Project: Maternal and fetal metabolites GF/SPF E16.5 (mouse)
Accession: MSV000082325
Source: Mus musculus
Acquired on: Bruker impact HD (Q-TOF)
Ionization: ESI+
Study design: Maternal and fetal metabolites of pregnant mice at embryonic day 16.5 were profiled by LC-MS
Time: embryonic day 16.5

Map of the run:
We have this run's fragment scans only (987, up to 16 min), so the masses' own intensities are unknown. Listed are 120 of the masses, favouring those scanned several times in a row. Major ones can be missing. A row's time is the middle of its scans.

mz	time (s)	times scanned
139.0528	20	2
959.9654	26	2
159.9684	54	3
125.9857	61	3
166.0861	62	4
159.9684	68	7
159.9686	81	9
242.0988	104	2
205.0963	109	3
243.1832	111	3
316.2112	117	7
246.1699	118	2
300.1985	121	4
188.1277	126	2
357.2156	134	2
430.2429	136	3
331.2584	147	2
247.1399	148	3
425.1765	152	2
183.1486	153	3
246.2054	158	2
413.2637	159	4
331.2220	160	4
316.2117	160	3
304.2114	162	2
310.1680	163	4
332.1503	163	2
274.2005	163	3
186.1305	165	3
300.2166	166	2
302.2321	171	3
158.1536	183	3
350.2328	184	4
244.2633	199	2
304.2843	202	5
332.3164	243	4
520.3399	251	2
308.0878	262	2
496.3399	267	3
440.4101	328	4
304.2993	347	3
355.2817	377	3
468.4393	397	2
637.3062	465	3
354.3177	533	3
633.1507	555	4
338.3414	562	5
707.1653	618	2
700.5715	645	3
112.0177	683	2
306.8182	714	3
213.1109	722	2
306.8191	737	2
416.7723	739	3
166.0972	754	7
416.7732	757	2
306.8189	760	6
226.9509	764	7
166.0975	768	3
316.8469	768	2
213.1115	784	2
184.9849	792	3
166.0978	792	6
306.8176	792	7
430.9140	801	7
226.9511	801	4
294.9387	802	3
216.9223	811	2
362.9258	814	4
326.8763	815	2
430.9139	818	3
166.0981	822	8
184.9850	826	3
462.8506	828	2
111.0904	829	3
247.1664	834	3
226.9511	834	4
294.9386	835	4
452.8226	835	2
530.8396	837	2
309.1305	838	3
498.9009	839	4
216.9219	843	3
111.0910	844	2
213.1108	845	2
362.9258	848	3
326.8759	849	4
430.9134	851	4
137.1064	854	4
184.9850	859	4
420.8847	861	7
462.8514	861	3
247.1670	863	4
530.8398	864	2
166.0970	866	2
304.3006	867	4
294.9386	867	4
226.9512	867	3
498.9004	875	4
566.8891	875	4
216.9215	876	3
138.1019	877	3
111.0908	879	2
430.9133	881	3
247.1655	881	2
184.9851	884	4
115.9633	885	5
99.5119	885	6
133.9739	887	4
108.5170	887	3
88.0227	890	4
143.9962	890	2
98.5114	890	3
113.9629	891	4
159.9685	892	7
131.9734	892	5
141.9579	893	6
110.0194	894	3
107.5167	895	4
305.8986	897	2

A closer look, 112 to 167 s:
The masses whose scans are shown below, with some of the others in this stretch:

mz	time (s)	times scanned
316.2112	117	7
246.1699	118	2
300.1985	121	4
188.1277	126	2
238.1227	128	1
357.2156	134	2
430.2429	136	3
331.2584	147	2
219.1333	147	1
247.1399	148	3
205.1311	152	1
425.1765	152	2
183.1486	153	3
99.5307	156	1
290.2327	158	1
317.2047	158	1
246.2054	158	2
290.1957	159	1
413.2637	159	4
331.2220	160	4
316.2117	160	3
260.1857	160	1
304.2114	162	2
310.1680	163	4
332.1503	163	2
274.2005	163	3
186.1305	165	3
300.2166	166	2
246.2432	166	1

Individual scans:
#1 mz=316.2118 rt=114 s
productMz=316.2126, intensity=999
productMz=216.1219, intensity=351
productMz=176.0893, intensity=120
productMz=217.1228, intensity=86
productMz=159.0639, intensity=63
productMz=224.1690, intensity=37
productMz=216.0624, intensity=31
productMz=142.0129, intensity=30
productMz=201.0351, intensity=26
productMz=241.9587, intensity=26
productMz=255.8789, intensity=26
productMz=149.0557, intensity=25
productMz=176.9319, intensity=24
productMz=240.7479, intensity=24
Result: Ion formula probably C16H30NO5+.
Peaks: 142.0129 C5H4NO4+; 159.0639 C7H11O4+; 216.1219 C10H18NO4+; 316.2126 C16H30NO5+ (precursor)

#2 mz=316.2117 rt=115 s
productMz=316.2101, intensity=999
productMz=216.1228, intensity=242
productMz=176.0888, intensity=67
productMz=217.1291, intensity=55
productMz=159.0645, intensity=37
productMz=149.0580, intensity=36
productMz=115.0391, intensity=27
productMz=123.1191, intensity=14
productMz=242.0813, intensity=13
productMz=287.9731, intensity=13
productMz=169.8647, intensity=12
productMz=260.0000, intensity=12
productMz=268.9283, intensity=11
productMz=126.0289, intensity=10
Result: Likely formula C16H29NO5 ([M+H]+, ion C16H30NO5+). Class: Fatty Acyls.
Ranked candidates for C16H29NO5 [M+H]+: COC(=O)CCC(=O)OCCN1C(C)(C)CC(O)CC1(C)C (0.48); C=C(CC(=O)OC)OOCCN1C(C)(C)CC(O)CC1(C)C (0.11); other (0.41)
Peaks: 115.0391 C5H7O3+; 149.0580 C9H9O2+; 159.0645 C7H11O4+; 216.1228 C10H18NO4+; 316.2101 C16H30NO5+ (precursor)

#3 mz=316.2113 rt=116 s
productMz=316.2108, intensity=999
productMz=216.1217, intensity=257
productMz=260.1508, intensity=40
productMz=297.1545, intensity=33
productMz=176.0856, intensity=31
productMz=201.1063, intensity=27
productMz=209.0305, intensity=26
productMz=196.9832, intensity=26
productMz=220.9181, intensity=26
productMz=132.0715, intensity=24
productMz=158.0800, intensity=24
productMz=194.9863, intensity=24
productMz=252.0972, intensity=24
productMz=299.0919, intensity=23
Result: Ion formula probably C16H30NO5+.
Ranked candidates for C16H29NO5 [M+H]+: COC(=O)CCC(=O)OCCN1C(C)(C)CC(O)CC1(C)C (0.38); C=C(CC(=O)OC)OOCCN1C(C)(C)CC(O)CC1(C)C (0.11); other (0.51)
Peaks: 158.0800 C7H12NO3+; 216.1217 C10H18NO4+; 316.2108 C16H30NO5+ (precursor)

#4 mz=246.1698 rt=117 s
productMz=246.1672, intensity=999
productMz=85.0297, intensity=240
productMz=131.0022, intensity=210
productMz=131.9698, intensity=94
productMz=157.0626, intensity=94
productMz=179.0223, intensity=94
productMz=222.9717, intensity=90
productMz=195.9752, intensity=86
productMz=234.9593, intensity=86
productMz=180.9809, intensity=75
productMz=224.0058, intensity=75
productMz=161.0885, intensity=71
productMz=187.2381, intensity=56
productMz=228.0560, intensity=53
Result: Ion formula probably C12H24NO4+.

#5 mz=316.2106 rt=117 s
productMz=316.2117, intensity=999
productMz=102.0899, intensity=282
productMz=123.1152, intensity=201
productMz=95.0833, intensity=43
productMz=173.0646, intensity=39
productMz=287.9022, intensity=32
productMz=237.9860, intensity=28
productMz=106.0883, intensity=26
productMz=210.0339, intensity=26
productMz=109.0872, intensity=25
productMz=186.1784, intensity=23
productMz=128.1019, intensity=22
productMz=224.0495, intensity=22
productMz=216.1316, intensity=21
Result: Ion formula probably C16H30NO5+. This scan alone may not settle the call.

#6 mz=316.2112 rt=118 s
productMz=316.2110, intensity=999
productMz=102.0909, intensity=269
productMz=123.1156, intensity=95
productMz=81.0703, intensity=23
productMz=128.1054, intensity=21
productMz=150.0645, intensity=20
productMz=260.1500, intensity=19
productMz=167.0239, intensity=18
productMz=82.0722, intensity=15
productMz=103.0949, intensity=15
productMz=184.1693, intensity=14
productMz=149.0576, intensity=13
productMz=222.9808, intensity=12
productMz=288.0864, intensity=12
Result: Ion formula probably C16H30NO5+. This scan alone may not settle the call.
Ranked candidates for C16H29NO5 [M+H]+: COC(=O)CCC(=O)OCCN1C(C)(C)CC(O)CC1(C)C (0.26); other (0.74)
Peaks: 81.0703 C6H9+; 102.0909 C5H12NO+; 123.1156 C9H15+; 128.1054 C7H14NO+; 184.1693 C11H22NO+; 260.1500 C12H22NO5+ (loss of C4H8); 316.2110 C16H30NO5+ (precursor)

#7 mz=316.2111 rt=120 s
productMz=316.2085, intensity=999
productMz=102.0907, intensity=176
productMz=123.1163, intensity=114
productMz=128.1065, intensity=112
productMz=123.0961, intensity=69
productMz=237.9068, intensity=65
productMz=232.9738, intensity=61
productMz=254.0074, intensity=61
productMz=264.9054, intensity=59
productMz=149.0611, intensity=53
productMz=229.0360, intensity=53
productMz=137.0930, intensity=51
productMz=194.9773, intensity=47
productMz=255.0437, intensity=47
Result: Composition C16H30NO5+; not identified further. This scan alone may not settle the call.

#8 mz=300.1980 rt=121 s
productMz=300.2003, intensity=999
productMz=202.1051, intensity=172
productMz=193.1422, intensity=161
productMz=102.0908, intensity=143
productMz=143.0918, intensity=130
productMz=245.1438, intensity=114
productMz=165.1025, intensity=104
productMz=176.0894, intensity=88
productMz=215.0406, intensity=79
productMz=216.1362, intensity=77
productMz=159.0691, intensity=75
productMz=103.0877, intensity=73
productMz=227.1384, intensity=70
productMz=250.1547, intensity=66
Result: No confident formula. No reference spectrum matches.

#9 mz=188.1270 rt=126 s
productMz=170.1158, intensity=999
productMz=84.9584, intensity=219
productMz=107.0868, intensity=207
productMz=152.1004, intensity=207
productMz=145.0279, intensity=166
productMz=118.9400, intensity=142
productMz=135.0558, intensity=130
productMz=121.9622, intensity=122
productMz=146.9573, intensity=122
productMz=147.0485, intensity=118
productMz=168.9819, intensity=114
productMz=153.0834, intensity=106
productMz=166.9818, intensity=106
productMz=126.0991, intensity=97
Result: Likely formula C9H17NO3 ([M+H]+, ion C9H18NO3+).

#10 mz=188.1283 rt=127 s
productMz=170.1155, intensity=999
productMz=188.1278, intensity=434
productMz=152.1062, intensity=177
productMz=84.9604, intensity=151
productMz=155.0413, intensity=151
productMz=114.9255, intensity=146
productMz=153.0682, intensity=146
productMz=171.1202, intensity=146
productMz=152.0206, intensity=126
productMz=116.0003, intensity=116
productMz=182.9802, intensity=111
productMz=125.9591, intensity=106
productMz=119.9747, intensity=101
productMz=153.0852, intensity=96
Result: Likely formula C9H17NO3 ([M+H]+, ion C9H18NO3+).

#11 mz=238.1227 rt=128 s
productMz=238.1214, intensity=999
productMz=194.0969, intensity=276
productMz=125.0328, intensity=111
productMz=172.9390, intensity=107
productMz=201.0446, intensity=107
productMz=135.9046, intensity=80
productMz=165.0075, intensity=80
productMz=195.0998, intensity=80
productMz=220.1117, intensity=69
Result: Ion formula probably C16H16NO+.

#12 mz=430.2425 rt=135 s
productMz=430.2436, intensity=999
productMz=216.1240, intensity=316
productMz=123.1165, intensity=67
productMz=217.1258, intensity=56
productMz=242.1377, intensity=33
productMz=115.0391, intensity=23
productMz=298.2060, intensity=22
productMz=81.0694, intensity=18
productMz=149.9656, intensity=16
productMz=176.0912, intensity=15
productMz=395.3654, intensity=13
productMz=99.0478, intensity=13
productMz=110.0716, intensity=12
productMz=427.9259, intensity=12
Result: Likely COC(=O)CCC(=O)OCCN1C(C)(C)CC(OC(=O)CCC(=O)OC)CC1(C)C (C21H35NO8, [M+H]+).
Ranked candidates for C21H35NO8 [M+H]+: COC(=O)CCC(=O)OCCN1C(C)(C)CC(OC(=O)CCC(=O)OC)CC1(C)C (0.74); other (0.26)
Peaks: 81.0694 C6H9+; 115.0391 C5H7O3+ (*C(=O)CCC(=O)OC); 123.1165 C9H15+; 149.9656 C2NO7+; 176.0912 C7H14NO4+; 216.1240 C10H18NO4+; 242.1377 C12H20NO4+; 430.2436 C21H36NO8+ (precursor)

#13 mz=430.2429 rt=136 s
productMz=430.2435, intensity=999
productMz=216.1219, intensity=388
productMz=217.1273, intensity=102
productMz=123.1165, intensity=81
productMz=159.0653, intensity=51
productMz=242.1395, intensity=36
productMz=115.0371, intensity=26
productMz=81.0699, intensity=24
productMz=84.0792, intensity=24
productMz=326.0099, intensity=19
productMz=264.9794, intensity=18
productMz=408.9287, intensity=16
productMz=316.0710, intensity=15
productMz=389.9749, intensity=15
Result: Likely COC(=O)CCC(=O)OCCN1C(C)(C)CC(OC(=O)CCC(=O)OC)CC1(C)C (C21H35NO8, [M+H]+).
Ranked candidates for C21H35NO8 [M+H]+: COC(=O)CCC(=O)OCCN1C(C)(C)CC(OC(=O)CCC(=O)OC)CC1(C)C (0.75); other (0.25)
Peaks: 81.0699 C6H9+; 123.1165 C9H15+; 159.0653 C7H11O4+ (*CCOC(=O)CCC(=O)OC); 216.1219 C10H18NO4+; 242.1395 C12H20NO4+; 430.2435 C21H36NO8+ (precursor)

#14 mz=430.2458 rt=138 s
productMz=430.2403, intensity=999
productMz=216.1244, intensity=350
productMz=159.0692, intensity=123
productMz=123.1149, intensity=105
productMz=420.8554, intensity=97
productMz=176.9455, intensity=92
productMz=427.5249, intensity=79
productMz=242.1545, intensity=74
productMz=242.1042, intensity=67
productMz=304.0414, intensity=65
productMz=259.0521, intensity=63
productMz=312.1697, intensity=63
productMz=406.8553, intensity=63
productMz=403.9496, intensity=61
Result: Composition C21H36NO8+; not identified further. This scan alone may not settle the call.

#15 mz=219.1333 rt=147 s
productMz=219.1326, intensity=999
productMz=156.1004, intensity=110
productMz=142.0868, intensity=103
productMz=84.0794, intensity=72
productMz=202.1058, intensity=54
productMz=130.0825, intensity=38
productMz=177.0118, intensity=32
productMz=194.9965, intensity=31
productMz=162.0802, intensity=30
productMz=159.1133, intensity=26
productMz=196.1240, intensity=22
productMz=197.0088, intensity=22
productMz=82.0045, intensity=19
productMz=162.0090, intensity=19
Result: Likely formula C9H18N2O4 ([M+H]+, ion C9H19N2O4+). Class: Carboxylic acids and derivatives.
Ranked candidates for C9H18N2O4 [M+H]+: N(6)-(2-carboxyethyl)lysine, NC(CCCCNCCC(=O)O)C(=O)O (0.14); other (0.86)
Peaks: 82.0045 C4H2O2+•; 84.0794 C5H10N+; 142.0868 C7H12NO2+ (loss of C2H7NO2); 156.1004 C8H14NO2+ (loss of CH5NO2); 159.1133 C7H15N2O2+ (loss of C2H4O2); 202.1058 C9H16NO4+ (loss of NH3); 219.1326 C9H19N2O4+ (precursor)

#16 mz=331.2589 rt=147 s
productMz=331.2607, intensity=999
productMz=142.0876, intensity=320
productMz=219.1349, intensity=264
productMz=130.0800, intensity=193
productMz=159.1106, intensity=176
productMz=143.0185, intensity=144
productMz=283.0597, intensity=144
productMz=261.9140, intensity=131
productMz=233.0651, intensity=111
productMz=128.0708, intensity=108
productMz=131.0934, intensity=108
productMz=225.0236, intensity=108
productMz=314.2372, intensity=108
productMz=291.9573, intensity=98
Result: No confident formula. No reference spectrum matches.

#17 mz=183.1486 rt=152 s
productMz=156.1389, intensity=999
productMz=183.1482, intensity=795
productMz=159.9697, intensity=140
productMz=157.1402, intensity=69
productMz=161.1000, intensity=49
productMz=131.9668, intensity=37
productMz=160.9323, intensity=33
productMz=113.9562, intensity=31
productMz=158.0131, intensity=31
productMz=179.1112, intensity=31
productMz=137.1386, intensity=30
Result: Likely formula C10H18N2O ([M+H]+, ion C10H19N2O+). This scan alone may not settle the call.
Peaks: 156.1389 C9H18NO+ (loss of HCN); 183.1482 C10H19N2O+ (precursor)

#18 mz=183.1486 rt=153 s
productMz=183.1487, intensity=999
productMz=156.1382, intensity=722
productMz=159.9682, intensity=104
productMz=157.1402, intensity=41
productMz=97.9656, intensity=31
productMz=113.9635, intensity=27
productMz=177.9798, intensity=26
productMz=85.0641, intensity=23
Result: Likely formula C10H18N2O ([M+H]+, ion C10H19N2O+).
Peaks: 156.1382 C9H18NO+ (loss of HCN); 183.1487 C10H19N2O+ (precursor)

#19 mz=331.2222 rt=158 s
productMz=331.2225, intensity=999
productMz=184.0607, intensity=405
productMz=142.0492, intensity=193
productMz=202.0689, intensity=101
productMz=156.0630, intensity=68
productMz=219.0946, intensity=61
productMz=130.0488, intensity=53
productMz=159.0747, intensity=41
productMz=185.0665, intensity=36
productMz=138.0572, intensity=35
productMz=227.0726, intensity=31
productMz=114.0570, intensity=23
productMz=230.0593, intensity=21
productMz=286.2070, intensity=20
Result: Ion formula probably C16H31N2O5+. Another ion of the same compound would help confirm this.

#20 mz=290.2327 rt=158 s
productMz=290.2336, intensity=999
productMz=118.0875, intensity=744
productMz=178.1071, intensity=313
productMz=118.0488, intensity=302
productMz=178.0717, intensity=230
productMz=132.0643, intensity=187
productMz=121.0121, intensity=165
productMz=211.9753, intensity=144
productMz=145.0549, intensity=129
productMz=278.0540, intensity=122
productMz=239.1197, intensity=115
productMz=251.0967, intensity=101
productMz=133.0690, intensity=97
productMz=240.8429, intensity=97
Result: Likely formula C15H31NO4 ([M+H]+, ion C15H32NO4+).

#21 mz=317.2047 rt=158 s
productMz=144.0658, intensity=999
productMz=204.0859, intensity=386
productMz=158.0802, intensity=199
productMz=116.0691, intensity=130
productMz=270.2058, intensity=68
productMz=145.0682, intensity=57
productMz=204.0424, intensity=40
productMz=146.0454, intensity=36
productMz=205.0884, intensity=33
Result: Ranked ion formulas (unconfirmed): C15H29N2O5+ 0.10. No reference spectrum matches.

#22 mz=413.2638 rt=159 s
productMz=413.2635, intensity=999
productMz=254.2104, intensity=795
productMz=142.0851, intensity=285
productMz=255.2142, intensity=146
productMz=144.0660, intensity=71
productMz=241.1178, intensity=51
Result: Ranked ion formulas (unconfirmed): C21H37N2O6+ 0.22. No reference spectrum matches.

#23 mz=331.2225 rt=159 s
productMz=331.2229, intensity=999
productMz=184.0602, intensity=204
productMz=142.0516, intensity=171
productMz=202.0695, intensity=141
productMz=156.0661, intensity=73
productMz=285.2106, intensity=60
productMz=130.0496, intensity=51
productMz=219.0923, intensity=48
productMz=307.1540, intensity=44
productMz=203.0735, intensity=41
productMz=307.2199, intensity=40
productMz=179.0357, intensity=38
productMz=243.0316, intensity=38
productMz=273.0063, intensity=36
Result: Composition C16H31N2O5+; not identified further. This scan alone may not settle the call.

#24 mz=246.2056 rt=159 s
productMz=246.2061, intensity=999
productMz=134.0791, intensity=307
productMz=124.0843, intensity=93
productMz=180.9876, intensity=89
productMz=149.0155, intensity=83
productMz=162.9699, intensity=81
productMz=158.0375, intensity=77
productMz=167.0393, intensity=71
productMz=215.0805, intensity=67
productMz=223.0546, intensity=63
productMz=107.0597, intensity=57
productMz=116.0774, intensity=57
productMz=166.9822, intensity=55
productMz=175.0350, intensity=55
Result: Ion formula probably C13H28NO3+.

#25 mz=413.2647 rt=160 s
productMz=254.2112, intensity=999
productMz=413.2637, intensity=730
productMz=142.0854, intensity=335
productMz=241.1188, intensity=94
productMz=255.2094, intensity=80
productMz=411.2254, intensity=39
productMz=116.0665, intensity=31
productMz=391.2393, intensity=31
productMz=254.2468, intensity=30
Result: Ranked ion formulas (unconfirmed): C21H37N2O6+ 0.15. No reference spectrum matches.

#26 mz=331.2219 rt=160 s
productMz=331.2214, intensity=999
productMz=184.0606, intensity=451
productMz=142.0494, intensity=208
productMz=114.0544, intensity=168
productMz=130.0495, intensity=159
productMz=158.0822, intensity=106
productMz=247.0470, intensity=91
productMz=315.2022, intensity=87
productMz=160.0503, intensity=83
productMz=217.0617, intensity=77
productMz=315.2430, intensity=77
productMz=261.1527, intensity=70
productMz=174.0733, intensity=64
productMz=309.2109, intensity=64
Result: Composition C16H31N2O5+; not identified further. This scan alone may not settle the call.

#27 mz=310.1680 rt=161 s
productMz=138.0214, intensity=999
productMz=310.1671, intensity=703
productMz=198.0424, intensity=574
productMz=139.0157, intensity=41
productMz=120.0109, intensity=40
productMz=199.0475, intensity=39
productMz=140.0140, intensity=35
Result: Ranked ion formulas (unconfirmed): C13H28NO5S+ 0.37. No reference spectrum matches.

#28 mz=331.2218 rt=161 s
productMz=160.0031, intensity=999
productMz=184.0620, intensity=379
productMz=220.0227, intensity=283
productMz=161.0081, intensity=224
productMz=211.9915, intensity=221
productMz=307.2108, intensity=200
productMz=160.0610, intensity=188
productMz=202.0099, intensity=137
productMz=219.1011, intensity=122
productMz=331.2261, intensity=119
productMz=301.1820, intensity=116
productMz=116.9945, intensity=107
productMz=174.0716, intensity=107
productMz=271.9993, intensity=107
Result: Ion formula probably C16H31N2O5+. This scan alone may not settle the call. Some main peaks are unassigned, so the spectrum may be mixed.

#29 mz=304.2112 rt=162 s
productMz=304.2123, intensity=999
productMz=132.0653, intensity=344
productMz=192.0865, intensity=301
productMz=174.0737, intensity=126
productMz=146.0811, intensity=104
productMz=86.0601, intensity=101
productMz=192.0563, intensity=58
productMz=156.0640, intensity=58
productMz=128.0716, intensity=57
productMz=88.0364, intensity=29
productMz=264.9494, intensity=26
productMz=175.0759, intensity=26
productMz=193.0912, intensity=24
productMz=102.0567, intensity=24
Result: No confident formula. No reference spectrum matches.

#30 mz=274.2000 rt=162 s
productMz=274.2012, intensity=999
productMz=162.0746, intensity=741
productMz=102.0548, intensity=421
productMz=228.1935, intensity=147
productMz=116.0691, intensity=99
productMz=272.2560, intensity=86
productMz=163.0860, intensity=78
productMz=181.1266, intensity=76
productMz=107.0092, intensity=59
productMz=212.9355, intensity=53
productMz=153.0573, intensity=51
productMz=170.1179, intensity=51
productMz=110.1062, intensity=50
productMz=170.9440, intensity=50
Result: Likely formula C14H27NO4 ([M+H]+, ion C14H28NO4+). Class: Carboxylic acids and derivatives.
Peaks: 102.0548 C4H8NO2+; 116.0691 C5H10NO2+; 162.0746 C6H12NO4+; 170.1179 C9H16NO2+; 228.1935 C13H26NO2+ (loss of CH2O2); 274.2012 C14H28NO4+ (precursor)

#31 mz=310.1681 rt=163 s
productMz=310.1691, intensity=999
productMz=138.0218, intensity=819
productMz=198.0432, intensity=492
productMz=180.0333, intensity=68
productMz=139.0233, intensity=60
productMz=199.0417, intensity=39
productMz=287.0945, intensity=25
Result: Ranked ion formulas (unconfirmed): C16H25ClN3O+ 0.17. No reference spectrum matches.

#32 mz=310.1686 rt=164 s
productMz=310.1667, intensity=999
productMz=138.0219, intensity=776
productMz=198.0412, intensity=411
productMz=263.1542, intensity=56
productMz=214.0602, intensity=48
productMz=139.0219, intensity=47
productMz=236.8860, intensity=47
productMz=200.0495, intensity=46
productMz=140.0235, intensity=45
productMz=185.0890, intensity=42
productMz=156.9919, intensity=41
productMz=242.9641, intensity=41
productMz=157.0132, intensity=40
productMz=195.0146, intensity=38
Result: Ranked ion formulas (unconfirmed): C13H28NO5S+ 0.14. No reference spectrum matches.

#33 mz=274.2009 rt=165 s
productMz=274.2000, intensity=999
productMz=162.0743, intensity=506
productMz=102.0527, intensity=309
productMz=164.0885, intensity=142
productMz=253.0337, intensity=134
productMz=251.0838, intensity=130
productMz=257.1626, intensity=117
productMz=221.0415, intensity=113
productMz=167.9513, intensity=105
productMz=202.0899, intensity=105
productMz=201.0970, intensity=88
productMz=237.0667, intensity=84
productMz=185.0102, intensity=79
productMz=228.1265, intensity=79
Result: Ion formula probably C14H28NO4+. Some main peaks are unassigned, so the spectrum may be mixed.

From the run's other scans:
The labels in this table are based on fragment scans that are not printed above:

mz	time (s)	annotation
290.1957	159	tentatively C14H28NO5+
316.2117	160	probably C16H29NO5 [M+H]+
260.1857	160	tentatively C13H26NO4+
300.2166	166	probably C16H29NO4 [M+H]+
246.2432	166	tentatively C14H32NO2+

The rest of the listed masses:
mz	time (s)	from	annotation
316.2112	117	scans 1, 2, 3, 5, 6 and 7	probably C16H29NO5 [M+H]+
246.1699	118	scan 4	tentatively C12H24NO4+
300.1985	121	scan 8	unknown
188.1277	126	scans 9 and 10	probably C9H17NO3 [M+H]+
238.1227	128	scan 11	tentatively C16H16NO+
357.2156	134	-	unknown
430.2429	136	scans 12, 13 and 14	likely COC(=O)CCC(=O)OCCN1C(C)(C)CC(OC(=O)CCC(=O)OC)CC1(C)C, C21H35NO8 [M+H]+, usually a lab contaminant
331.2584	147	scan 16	unknown
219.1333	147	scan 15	probably C9H18N2O4 [M+H]+
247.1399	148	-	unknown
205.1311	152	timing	probably [M+Na]+ of the molecule that gives 183.1486 (C10H18N2O)
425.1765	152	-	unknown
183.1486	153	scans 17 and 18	probably C10H18N2O [M+H]+
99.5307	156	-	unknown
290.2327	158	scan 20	probably C15H31NO4 [M+H]+
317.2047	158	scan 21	unknown
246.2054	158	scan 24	tentatively C13H28NO3+
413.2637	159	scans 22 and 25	unknown
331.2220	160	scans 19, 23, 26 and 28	tentatively C16H31N2O5+
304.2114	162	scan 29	unknown
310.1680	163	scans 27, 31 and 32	unknown
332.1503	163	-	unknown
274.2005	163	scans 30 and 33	probably C14H27NO4 [M+H]+
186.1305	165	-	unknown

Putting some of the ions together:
- At 153 s, 2 masses probably come from one molecule, C10H18N2O: 183.1486 [M+H]+ and 205.1311 [M+Na]+.